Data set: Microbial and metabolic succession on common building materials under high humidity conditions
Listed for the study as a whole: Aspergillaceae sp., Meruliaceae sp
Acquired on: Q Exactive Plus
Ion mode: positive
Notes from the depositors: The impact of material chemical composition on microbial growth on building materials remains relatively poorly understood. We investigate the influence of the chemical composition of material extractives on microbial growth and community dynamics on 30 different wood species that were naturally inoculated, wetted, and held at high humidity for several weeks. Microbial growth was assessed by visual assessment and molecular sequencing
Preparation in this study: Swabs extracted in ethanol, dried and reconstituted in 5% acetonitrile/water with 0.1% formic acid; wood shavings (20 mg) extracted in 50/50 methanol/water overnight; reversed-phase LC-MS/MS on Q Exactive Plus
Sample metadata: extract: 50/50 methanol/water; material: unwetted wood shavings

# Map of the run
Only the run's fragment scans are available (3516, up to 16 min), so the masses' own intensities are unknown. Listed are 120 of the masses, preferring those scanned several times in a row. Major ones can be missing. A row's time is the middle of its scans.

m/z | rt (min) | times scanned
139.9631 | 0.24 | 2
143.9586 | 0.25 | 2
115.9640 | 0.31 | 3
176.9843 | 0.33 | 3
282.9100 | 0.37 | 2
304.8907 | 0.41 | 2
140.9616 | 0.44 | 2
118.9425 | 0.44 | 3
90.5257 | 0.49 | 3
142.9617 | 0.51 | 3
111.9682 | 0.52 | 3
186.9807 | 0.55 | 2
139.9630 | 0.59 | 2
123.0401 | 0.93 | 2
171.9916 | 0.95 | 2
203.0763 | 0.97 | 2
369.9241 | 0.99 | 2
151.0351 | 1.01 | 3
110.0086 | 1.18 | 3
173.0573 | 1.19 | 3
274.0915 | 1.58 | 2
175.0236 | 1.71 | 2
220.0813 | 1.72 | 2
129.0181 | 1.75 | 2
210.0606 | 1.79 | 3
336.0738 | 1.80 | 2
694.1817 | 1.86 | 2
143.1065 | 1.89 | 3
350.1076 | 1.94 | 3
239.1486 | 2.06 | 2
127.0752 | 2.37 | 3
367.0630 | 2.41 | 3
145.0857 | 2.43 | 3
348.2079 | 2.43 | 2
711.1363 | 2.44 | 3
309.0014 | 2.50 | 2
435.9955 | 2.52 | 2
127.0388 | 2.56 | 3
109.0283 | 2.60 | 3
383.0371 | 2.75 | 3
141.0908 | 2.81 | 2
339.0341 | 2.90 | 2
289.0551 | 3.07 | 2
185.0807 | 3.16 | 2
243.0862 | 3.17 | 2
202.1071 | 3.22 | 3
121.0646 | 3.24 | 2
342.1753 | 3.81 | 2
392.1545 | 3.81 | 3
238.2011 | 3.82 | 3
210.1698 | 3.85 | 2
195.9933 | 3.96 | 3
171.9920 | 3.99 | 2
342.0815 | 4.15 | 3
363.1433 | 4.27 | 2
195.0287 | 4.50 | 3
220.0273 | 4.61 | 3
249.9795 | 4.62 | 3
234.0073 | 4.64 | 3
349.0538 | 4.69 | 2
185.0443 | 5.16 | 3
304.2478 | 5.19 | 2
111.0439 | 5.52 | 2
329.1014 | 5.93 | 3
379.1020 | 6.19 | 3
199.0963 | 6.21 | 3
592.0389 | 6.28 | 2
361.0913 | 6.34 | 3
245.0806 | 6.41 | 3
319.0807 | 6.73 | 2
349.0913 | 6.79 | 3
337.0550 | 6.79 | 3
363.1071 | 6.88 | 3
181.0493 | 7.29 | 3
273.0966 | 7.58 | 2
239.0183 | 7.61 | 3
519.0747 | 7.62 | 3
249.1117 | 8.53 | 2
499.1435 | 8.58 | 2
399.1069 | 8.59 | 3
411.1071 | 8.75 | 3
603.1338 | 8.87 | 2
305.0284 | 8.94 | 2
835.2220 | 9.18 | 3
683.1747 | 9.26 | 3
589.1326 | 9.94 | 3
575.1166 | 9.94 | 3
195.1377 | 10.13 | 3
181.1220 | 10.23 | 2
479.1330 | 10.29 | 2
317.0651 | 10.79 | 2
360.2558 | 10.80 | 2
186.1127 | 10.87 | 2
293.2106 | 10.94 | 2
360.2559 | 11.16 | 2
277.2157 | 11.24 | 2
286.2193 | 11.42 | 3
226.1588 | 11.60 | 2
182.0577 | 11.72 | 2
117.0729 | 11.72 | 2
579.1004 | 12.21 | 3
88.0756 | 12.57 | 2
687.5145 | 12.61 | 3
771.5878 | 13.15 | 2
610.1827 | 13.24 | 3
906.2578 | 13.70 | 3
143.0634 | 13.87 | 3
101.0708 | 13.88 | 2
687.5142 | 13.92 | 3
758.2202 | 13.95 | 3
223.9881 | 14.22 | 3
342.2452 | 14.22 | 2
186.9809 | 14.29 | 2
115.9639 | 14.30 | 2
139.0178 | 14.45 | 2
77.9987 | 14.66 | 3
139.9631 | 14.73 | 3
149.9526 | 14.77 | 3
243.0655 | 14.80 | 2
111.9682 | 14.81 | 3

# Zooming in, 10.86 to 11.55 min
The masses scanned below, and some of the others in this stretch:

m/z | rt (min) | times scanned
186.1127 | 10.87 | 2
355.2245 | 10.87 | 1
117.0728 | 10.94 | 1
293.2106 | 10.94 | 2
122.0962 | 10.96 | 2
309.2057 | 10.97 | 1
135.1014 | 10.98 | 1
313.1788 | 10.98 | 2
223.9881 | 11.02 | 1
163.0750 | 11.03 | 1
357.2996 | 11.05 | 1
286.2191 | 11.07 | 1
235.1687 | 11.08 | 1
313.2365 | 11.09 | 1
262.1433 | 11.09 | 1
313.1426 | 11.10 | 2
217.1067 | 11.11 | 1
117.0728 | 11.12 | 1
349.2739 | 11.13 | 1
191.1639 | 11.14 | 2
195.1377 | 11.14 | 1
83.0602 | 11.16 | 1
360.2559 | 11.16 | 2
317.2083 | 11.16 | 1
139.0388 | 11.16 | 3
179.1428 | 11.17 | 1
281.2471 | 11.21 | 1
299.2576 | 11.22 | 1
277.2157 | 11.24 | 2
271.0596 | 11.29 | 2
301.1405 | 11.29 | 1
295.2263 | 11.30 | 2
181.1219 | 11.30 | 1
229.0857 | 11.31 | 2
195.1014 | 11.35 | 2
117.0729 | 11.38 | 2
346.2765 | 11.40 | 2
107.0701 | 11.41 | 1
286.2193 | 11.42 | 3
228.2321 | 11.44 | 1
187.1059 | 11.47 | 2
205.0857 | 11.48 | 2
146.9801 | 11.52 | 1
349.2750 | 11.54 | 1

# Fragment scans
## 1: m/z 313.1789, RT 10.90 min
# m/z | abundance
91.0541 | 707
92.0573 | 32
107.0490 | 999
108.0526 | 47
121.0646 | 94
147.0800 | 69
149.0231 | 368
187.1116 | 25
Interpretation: Ion formula probably C20H25O3+. Estimated probability 0.85.
Peak formulas, by exact mass:
  91.0541 = C7H7+
  107.0490 = C7H7O+
  121.0646 = C8H9O+
  147.0800 = C10H11O+
  149.0231 = C8H5O3+

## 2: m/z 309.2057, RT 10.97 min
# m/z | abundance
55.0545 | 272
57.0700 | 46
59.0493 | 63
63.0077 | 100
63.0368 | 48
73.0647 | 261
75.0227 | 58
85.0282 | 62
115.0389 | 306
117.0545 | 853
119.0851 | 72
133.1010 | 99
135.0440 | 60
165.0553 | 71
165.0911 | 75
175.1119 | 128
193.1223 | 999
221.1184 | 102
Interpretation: C18H29O4+; most likely C18H28O4 as [M+H]+. No structure assigned. Estimated probability 0.80.
Peak formulas, by exact mass:
  55.0545 = C4H7+
  57.0700 = C4H9+
  59.0493 = C3H7O+
  63.0077 = CH3O3+
  73.0647 = C4H9O+
  85.0282 = C4H5O2+
  115.0389 = C5H7O3+
  117.0545 = C5H9O3+
  119.0851 = C9H11+
  133.1010 = C10H13+
  135.0440 = C8H7O2+
  165.0553 = C9H9O3+
  165.0911 = C10H13O2+
  175.1119 = C12H15O+
  193.1223 = C12H17O2+

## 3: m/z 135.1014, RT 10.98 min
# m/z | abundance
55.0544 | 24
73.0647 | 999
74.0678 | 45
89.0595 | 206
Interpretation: Composition C6H15O3+; not identified further. Estimated probability 1.00. Likely class: Organooxygen compounds.
Peak formulas, by exact mass:
  73.0647 = C4H9O+ (loss of C2H6O2)
  89.0595 = C4H9O2+ (loss of C2H6O)

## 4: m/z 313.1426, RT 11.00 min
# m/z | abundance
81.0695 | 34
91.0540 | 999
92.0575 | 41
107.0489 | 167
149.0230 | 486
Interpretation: Composition C19H21O4+; not identified further. Estimated probability 1.00. Likely class: Benzene and substituted derivatives.
Peak formulas, by exact mass:
  91.0540 = C7H7+
  107.0489 = C7H7O+
  149.0230 = C8H5O3+

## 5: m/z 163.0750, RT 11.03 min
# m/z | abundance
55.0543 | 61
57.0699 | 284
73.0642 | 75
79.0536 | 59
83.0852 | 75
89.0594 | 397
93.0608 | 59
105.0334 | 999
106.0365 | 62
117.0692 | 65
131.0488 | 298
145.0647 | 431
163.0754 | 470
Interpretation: Composition C10H11O2+; not identified further. Estimated probability 1.00.
Peak formulas, by exact mass:
  55.0543 = C4H7+
  79.0536 = C6H7+ (loss of C4H4O2)
  105.0334 = C7H5O+ (loss of C3H6O)
  117.0692 = C9H9+ (loss of CH2O2)
  131.0488 = C9H7O+ (loss of CH4O)
  145.0647 = C10H9O+ (loss of H2O)
  163.0754 = precursor

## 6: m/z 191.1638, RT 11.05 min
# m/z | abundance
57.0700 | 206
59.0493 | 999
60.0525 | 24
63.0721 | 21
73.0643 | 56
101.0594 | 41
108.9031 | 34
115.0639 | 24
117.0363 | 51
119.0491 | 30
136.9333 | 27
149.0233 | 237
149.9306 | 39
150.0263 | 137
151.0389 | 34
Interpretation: C10H23O3+; most likely C10H22O3 as [M+H]+. No structure assigned. Estimated probability 0.96. Likely class: Organooxygen compounds.
Peak formulas, by exact mass:
  57.0700 = C4H9+
  59.0493 = C3H7O+
  73.0643 = C4H9O+
  101.0594 = C5H9O2+
Structure candidates for C10H22O3 [M+H]+, most likely first:
  1-(1-butoxypropan-2-yloxy)propan-2-ol, CCCCOCC(C)OCC(C)O 0.17
  3-(3-butoxypropoxy)propan-1-ol, CCCCOCCCOCCCO (in silico) 0.03
  none of these 0.80

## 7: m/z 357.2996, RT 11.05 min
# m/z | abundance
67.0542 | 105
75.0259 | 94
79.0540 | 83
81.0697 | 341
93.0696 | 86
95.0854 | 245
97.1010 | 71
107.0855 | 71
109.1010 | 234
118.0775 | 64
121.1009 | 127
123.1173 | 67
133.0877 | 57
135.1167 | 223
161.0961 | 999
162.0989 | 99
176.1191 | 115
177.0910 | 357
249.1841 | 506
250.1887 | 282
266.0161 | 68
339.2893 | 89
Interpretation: C21H41O4+; most likely C21H40O4 as [M+H]+. No structure assigned. Estimated probability 0.99.
Peak formulas, by exact mass:
  67.0542 = C5H7+
  79.0540 = C6H7+
  81.0697 = C6H9+
  93.0696 = C7H9+
  95.0854 = C7H11+
  97.1010 = C7H13+
  107.0855 = C8H11+
  109.1010 = C8H13+
  121.1009 = C9H13+
  123.1173 = C9H15+
  135.1167 = C10H15+
  161.0961 = C11H13O+
  176.1191 = C12H16O+•
  339.2893 = C21H39O3+ (loss of H2O)

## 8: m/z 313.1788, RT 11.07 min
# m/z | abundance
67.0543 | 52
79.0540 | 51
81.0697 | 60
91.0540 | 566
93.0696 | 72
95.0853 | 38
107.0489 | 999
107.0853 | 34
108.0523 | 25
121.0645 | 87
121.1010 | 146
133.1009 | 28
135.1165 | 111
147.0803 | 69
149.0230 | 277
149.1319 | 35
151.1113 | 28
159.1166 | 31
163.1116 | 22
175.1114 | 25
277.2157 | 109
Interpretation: C20H25O3+; most likely C20H24O3 as [M+H]+. No structure assigned. Estimated probability 0.82.
Peak formulas, by exact mass:
  67.0543 = C5H7+
  79.0540 = C6H7+
  81.0697 = C6H9+
  91.0540 = C7H7+
  93.0696 = C7H9+
  107.0489 = C7H7O+
  121.0645 = C8H9O+
  121.1010 = C9H13+
  135.1165 = C10H15+
  147.0803 = C10H11O+
  149.0230 = C8H5O3+

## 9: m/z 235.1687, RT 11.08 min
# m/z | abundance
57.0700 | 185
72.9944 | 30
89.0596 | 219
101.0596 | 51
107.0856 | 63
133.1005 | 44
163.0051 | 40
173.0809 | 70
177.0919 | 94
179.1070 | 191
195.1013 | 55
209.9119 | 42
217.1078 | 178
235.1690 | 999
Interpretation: [M+H]+ of C15H22O2; a weak lead is 3,5-Ditert-butyl-4-hydroxybenzaldehyde, CC(C)(C)c1cc(C=O)cc(C(C)(C)C)c1O or something close to it. Estimated probability 0.63.
Peak formulas, by exact mass:
  57.0700 = C4H9+
  101.0596 = C5H9O2+
  107.0856 = C8H11+
  133.1005 = C10H13+
  179.1070 = C11H15O2+ (loss of C4H8)
  235.1690 = precursor
Structure candidates for C15H22O2 [M+H]+, most likely first:
  3,5-Ditert-butyl-4-hydroxybenzaldehyde, CC(C)(C)c1cc(C=O)cc(C(C)(C)C)c1O 0.43
  3,5-Di-tert-butylsalicylaldehyde, CC(C)(C)c1cc(C=O)c(O)c(C(C)(C)C)c1 0.18
  3,5-Di-tert-butylbenzoic acid, CC(C)(C)c1cc(C(=O)O)cc(C(C)(C)C)c1 0.03
  none of these 0.36

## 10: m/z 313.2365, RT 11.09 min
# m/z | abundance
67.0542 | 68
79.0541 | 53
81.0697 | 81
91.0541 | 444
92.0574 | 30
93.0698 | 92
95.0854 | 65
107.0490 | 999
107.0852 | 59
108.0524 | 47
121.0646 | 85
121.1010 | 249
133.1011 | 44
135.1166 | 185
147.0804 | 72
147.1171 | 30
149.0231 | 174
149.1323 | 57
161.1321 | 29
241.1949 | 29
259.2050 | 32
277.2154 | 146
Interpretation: Composition C18H33O4+; not identified further. Estimated probability 1.00.
Peak formulas, by exact mass:
  67.0542 = C5H7+
  79.0541 = C6H7+
  81.0697 = C6H9+
  91.0541 = C7H7+
  93.0698 = C7H9+
  95.0854 = C7H11+
  107.0490 = C7H7O+
  107.0852 = C8H11+
  121.0646 = C8H9O+
  121.1010 = C9H13+
  133.1011 = C10H13+
  135.1166 = C10H15+
  147.0804 = C10H11O+
  149.1323 = C11H17+
  277.2154 = C18H29O2+ (loss of 2 H2O)

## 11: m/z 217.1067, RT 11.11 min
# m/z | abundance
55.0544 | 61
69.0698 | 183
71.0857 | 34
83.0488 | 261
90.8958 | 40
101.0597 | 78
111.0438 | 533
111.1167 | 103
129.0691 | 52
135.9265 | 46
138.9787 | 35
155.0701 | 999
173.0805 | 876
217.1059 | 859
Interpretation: Composition C10H17O5+; not identified further. Estimated probability 0.93.
Peak formulas, by exact mass:
  55.0544 = C4H7+
  69.0698 = C5H9+
  83.0488 = C5H7O+
  101.0597 = C5H9O2+
  111.0438 = C6H7O2+
  111.1167 = C8H15+
  155.0701 = C8H11O3+ (loss of C2H6O2)
  173.0805 = C8H13O4+ (loss of C2H4O)
  217.1059 = precursor

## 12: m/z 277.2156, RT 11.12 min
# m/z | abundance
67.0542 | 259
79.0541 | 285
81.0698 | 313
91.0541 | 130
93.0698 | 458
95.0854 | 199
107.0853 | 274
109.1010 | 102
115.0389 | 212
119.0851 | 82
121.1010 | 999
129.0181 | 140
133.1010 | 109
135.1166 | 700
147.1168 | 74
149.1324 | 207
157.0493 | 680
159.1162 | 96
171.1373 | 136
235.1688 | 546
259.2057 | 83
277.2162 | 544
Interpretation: Composition C18H29O2+; not identified further. Estimated probability 1.00.
Peak formulas, by exact mass:
  67.0542 = C5H7+
  79.0541 = C6H7+
  81.0698 = C6H9+
  91.0541 = C7H7+
  93.0698 = C7H9+
  95.0854 = C7H11+
  107.0853 = C8H11+
  109.1010 = C8H13+
  119.0851 = C9H11+
  121.1010 = C9H13+
  133.1010 = C10H13+
  135.1166 = C10H15+
  147.1168 = C11H15+
  149.1324 = C11H17+
  159.1162 = C12H15+
  171.1373 = C10H19O2+
  235.1688 = C15H23O2+ (loss of C3H6)
  259.2057 = C18H27O+ (loss of H2O)
  277.2162 = precursor

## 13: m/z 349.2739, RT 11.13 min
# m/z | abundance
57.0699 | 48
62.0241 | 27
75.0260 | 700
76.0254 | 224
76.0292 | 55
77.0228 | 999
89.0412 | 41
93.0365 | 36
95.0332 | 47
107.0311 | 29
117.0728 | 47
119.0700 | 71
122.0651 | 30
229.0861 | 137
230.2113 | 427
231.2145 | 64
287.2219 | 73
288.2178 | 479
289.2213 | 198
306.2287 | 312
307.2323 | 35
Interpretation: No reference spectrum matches. No formula scored well. Low-mass fragments fit 119.0700 C5H11O3+, 77.0228 C2H5O3+.

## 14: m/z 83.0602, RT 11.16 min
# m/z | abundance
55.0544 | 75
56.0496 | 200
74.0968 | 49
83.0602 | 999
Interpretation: C4H7N2+; most likely C4H6N2 as [M+H]+. No structure assigned. Estimated probability 0.97.
Peak formulas, by exact mass:
  56.0496 = C3H6N+ (loss of HCN)
  83.0602 = precursor
Structure candidates for C4H6N2 [M+H]+, most likely first:
  Fomepizole, Cc1cn[nH]c1 0.38
  4-methylimidazole, Cc1cnc[nH]1 0.07
  none of these 0.55

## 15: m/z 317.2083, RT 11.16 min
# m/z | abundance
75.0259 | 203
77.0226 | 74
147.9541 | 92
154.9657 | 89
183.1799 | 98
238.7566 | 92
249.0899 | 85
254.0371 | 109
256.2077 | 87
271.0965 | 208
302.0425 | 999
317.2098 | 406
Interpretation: Composition C18H30NaO3+; not identified further. Another ion of the same compound would help confirm this.

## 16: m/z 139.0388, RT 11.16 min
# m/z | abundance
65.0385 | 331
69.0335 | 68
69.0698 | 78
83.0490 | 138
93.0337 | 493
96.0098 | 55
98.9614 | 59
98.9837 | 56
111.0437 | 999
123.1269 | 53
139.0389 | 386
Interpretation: Composition C7H7O3+; not identified further. Estimated probability 1.00.
Peak formulas, by exact mass:
  65.0385 = C5H5+ (loss of C2H2O3)
  69.0335 = C4H5O+ (loss of C3H2O2)
  83.0490 = C5H7O+ (loss of C2O2)
  93.0337 = C6H5O+ (loss of CH2O2)
  111.0437 = C6H7O2+ (loss of CO)
  139.0389 = precursor

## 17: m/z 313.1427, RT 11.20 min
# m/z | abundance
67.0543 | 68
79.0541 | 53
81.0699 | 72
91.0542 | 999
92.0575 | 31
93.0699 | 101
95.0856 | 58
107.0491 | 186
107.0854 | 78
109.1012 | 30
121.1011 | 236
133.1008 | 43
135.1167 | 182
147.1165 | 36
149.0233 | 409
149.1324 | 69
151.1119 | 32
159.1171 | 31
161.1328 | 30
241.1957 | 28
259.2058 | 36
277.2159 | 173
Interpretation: [M+H]+ of C19H20O4; probably Benzyl butyl phthalate, CCCCOC(=O)c1ccccc1C(=O)OCc1ccccc1 or a near isomer. Estimated probability 0.85. Likely class: Benzene and substituted derivatives. A better scan would help confirm this.
Peak formulas, by exact mass:
  67.0543 = C5H7+
  79.0541 = C6H7+
  81.0699 = C6H9+
  91.0542 = C7H7+
  93.0699 = C7H9+
  95.0856 = C7H11+
  107.0491 = C7H7O+
  107.0854 = C8H11+
  121.1011 = C9H13+
  133.1008 = C10H13+
  135.1167 = C10H15+
  149.0233 = C8H5O3+
  149.1324 = C11H17+

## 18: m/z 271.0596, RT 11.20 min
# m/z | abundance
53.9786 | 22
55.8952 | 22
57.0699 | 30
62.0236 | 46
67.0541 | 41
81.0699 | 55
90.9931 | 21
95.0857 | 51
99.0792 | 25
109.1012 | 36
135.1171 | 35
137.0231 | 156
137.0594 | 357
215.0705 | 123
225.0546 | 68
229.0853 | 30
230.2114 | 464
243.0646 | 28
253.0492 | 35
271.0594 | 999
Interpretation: Composition C15H11O5+; not identified further.

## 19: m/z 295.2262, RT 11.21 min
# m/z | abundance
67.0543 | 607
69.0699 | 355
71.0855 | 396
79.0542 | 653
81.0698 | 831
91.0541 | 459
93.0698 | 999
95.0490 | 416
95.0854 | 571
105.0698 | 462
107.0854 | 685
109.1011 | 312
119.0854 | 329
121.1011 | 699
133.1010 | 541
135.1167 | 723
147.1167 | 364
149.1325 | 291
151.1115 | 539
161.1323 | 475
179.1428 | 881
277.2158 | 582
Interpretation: FA 18:3;O, C18H30O3, [M+H]+ (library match). Compound class: fatty acid.
Peak formulas, by exact mass:
  67.0543 = C5H7+
  69.0699 = C5H9+
  71.0855 = C5H11+
  79.0542 = C6H7+
  81.0698 = C6H9+
  91.0541 = C7H7+
  93.0698 = C7H9+
  95.0490 = C6H7O+
  95.0854 = C7H11+
  105.0698 = C8H9+
  107.0854 = C8H11+
  109.1011 = C8H13+
  119.0854 = C9H11+
  121.1011 = C9H13+
  133.1010 = C10H13+
  135.1167 = C10H15+
  147.1167 = C11H15+
  149.1325 = C11H17+
  151.1115 = C10H15O+
  161.1323 = C12H17+
  179.1428 = C12H19O+
  277.2158 = C18H29O2+ (loss of H2O)

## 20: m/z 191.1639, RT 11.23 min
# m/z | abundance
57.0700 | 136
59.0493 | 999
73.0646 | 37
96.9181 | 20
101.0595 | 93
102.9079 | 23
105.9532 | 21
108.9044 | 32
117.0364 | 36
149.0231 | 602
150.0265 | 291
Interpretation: C10H23O3+; most likely C10H22O3 as [M+H]+. No structure assigned. Estimated probability 0.96. Likely class: Organooxygen compounds.
Peak formulas, by exact mass:
  57.0700 = C4H9+
  59.0493 = C3H7O+
  101.0595 = C5H9O2+
Structure candidates for C10H22O3 [M+H]+, most likely first:
  1-(1-butoxypropan-2-yloxy)propan-2-ol, CCCCOCC(C)OCC(C)O 0.17
  3-(3-butoxypropoxy)propan-1-ol, CCCCOCCCOCCCO (in silico) 0.03
  none of these 0.80

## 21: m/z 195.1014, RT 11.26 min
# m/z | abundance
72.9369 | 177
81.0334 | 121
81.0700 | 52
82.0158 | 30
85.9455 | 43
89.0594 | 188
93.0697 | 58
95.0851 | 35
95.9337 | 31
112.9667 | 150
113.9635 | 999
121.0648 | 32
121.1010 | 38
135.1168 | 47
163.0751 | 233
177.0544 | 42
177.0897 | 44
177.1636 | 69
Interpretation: C11H15O3+; most likely C11H14O3 as [M+H]+. No structure assigned. Some main peaks are unassigned, so the spectrum may be mixed.

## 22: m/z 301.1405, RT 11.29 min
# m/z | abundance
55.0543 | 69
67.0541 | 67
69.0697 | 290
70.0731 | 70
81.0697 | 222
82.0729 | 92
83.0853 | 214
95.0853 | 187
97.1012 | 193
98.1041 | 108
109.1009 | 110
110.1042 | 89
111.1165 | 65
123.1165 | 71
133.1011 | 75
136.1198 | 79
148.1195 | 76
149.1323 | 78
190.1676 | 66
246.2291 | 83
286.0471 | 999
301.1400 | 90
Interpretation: Ion formula probably C16H22NaO4+. Estimated probability 0.61.
Peak formulas, by exact mass:
  55.0543 = C4H7+
  67.0541 = C5H7+
  69.0697 = C5H9+
  81.0697 = C6H9+
  83.0853 = C6H11+
  95.0853 = C7H11+
  97.1012 = C7H13+
  109.1009 = C8H13+
  111.1165 = C8H15+
  123.1165 = C9H15+
  133.1011 = C10H13+
  149.1323 = C11H17+
  301.1400 = precursor

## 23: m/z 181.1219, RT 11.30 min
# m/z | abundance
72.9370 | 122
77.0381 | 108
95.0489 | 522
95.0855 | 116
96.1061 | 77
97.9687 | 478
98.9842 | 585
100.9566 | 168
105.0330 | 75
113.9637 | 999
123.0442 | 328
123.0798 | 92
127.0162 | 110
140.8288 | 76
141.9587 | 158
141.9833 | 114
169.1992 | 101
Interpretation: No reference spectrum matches. No formula scored well. Low-mass fragments fit 123.0442 C7H7O2+, 95.0855 C7H11+, 95.0489 C6H7O+, 77.0381 C6H5+.

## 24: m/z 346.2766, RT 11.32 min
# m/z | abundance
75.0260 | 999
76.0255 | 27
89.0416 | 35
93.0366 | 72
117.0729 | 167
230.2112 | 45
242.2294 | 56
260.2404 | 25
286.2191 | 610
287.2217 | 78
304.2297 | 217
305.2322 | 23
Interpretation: Level 4: C19H39NO2S | [M+H]+.
Peak formulas, by exact mass:
  75.0260 = C3H7S+
  93.0366 = C3H9OS+
  117.0729 = C6H13S+
  230.2112 = C13H28NO2+
  286.2191 = C16H32NOS+ (loss of C3H8O)
  304.2297 = C16H34NO2S+ (loss of C3H6)

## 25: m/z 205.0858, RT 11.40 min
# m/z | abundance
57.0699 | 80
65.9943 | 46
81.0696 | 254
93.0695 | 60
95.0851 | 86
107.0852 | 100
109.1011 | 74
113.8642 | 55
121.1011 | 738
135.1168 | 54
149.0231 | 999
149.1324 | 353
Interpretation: [M+H-H2O]+ of C12H14O4; best candidate, uncertain: Monobutyl phthalate, CCCCOC(=O)c1ccccc1C(=O)O. Estimated probability 0.55. Likely class: Benzene and substituted derivatives.
Peak formulas, by exact mass:
  57.0699 = C4H9+
  81.0696 = C6H9+
  93.0695 = C7H9+
  107.0852 = C8H11+ (loss of C4H2O3)
  121.1011 = C9H13+ (loss of C3O3)
  149.0231 = C8H5O3+ (loss of C4H8)
Structure candidates for C12H14O4 [M+H-H2O]+, most likely first:
  Monobutyl phthalate, CCCCOC(=O)c1ccccc1C(=O)O 0.55
  none of these 0.45

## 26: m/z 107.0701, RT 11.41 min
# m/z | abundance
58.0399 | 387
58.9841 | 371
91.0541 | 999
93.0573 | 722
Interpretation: Ion formula probably C4H11O3+. Some main peaks are unassigned, so the spectrum may be mixed.

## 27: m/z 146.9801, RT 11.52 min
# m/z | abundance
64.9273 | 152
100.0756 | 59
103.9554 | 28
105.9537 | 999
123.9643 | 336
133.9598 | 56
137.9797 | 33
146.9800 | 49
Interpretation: Reads as inorganic or metal-containing ion. A better scan would help confirm this. Estimated probability 0.78.

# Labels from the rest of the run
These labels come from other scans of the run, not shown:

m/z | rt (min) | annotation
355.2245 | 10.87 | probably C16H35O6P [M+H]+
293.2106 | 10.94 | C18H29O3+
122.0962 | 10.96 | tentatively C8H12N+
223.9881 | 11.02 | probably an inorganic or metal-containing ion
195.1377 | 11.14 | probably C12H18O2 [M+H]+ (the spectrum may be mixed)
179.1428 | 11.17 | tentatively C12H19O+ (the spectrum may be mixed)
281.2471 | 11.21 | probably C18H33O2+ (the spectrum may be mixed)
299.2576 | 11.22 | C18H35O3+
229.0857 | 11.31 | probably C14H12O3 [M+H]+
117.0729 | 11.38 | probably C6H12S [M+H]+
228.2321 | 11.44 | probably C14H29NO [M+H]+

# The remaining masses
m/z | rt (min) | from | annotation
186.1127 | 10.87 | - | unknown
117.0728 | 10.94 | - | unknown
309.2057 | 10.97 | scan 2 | probably C18H28O4 [M+H]+
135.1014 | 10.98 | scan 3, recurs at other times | C6H15O3+ (perhaps background, or a peak's tail)
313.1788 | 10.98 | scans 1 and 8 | probably C20H24O3 [M+H]+
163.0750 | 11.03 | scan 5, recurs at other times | C10H11O2+ (perhaps background, or a peak's tail)
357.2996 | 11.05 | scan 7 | probably C21H40O4 [M+H]+
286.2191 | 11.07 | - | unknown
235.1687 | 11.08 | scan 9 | tentatively 3,5-Ditert-butyl-4-hydroxybenzaldehyde or an isomer, C15H22O2 [M+H]+, usually a lab contaminant
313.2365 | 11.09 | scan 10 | C18H33O4+
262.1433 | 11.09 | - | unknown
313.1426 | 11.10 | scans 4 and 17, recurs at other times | likely Benzyl butyl phthalate or an isomer, C19H20O4 [M+H]+, usually a lab contaminant (perhaps background, or a peak's tail)
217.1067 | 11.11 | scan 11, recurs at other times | C10H17O5+ (perhaps background, or a peak's tail)
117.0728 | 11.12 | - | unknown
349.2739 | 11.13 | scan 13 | unknown
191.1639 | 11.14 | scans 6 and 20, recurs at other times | probably C10H22O3 [M+H]+ (perhaps background, or a peak's tail)
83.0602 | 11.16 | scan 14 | probably C4H6N2 [M+H]+
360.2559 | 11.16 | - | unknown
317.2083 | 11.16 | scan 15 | probably C18H30NaO3+
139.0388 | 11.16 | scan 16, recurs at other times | C7H7O3+ (perhaps background, or a peak's tail)
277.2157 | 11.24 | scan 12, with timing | probably [M+H-H2O]+ of the molecule that gives 295.2263 (putatively FA 18:3;O)
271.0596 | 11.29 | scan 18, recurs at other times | probably C15H11O5+ (perhaps background, or a peak's tail)
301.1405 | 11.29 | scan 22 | tentatively C16H22NaO4+
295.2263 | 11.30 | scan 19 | putatively FA 18:3;O, C18H30O3 [M+H]+
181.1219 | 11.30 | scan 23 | unknown
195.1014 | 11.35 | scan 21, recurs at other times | probably C11H14O3 [M+H]+ (the spectrum may be mixed) (perhaps background, or a peak's tail)
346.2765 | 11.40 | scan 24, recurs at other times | probably C19H39NO2S [M+H]+ (perhaps background, or a peak's tail)
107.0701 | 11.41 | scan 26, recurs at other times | tentatively C4H11O3+ (the spectrum may be mixed) (perhaps background, or a peak's tail)
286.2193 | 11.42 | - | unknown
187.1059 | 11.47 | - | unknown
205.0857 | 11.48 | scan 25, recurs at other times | tentatively Monobutyl phthalate, C12H14O4 [M+H-H2O]+, usually a lab contaminant (perhaps background, or a peak's tail)
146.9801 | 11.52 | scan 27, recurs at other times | probably an inorganic or metal-containing ion (perhaps background, or a peak's tail)
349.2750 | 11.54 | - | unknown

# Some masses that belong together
- At 11.30 min, 2 masses probably come from one molecule, putatively FA 18:3;O (C18H30O3): 295.2263 [M+H]+ and 277.2157 [M+H-H2O]+.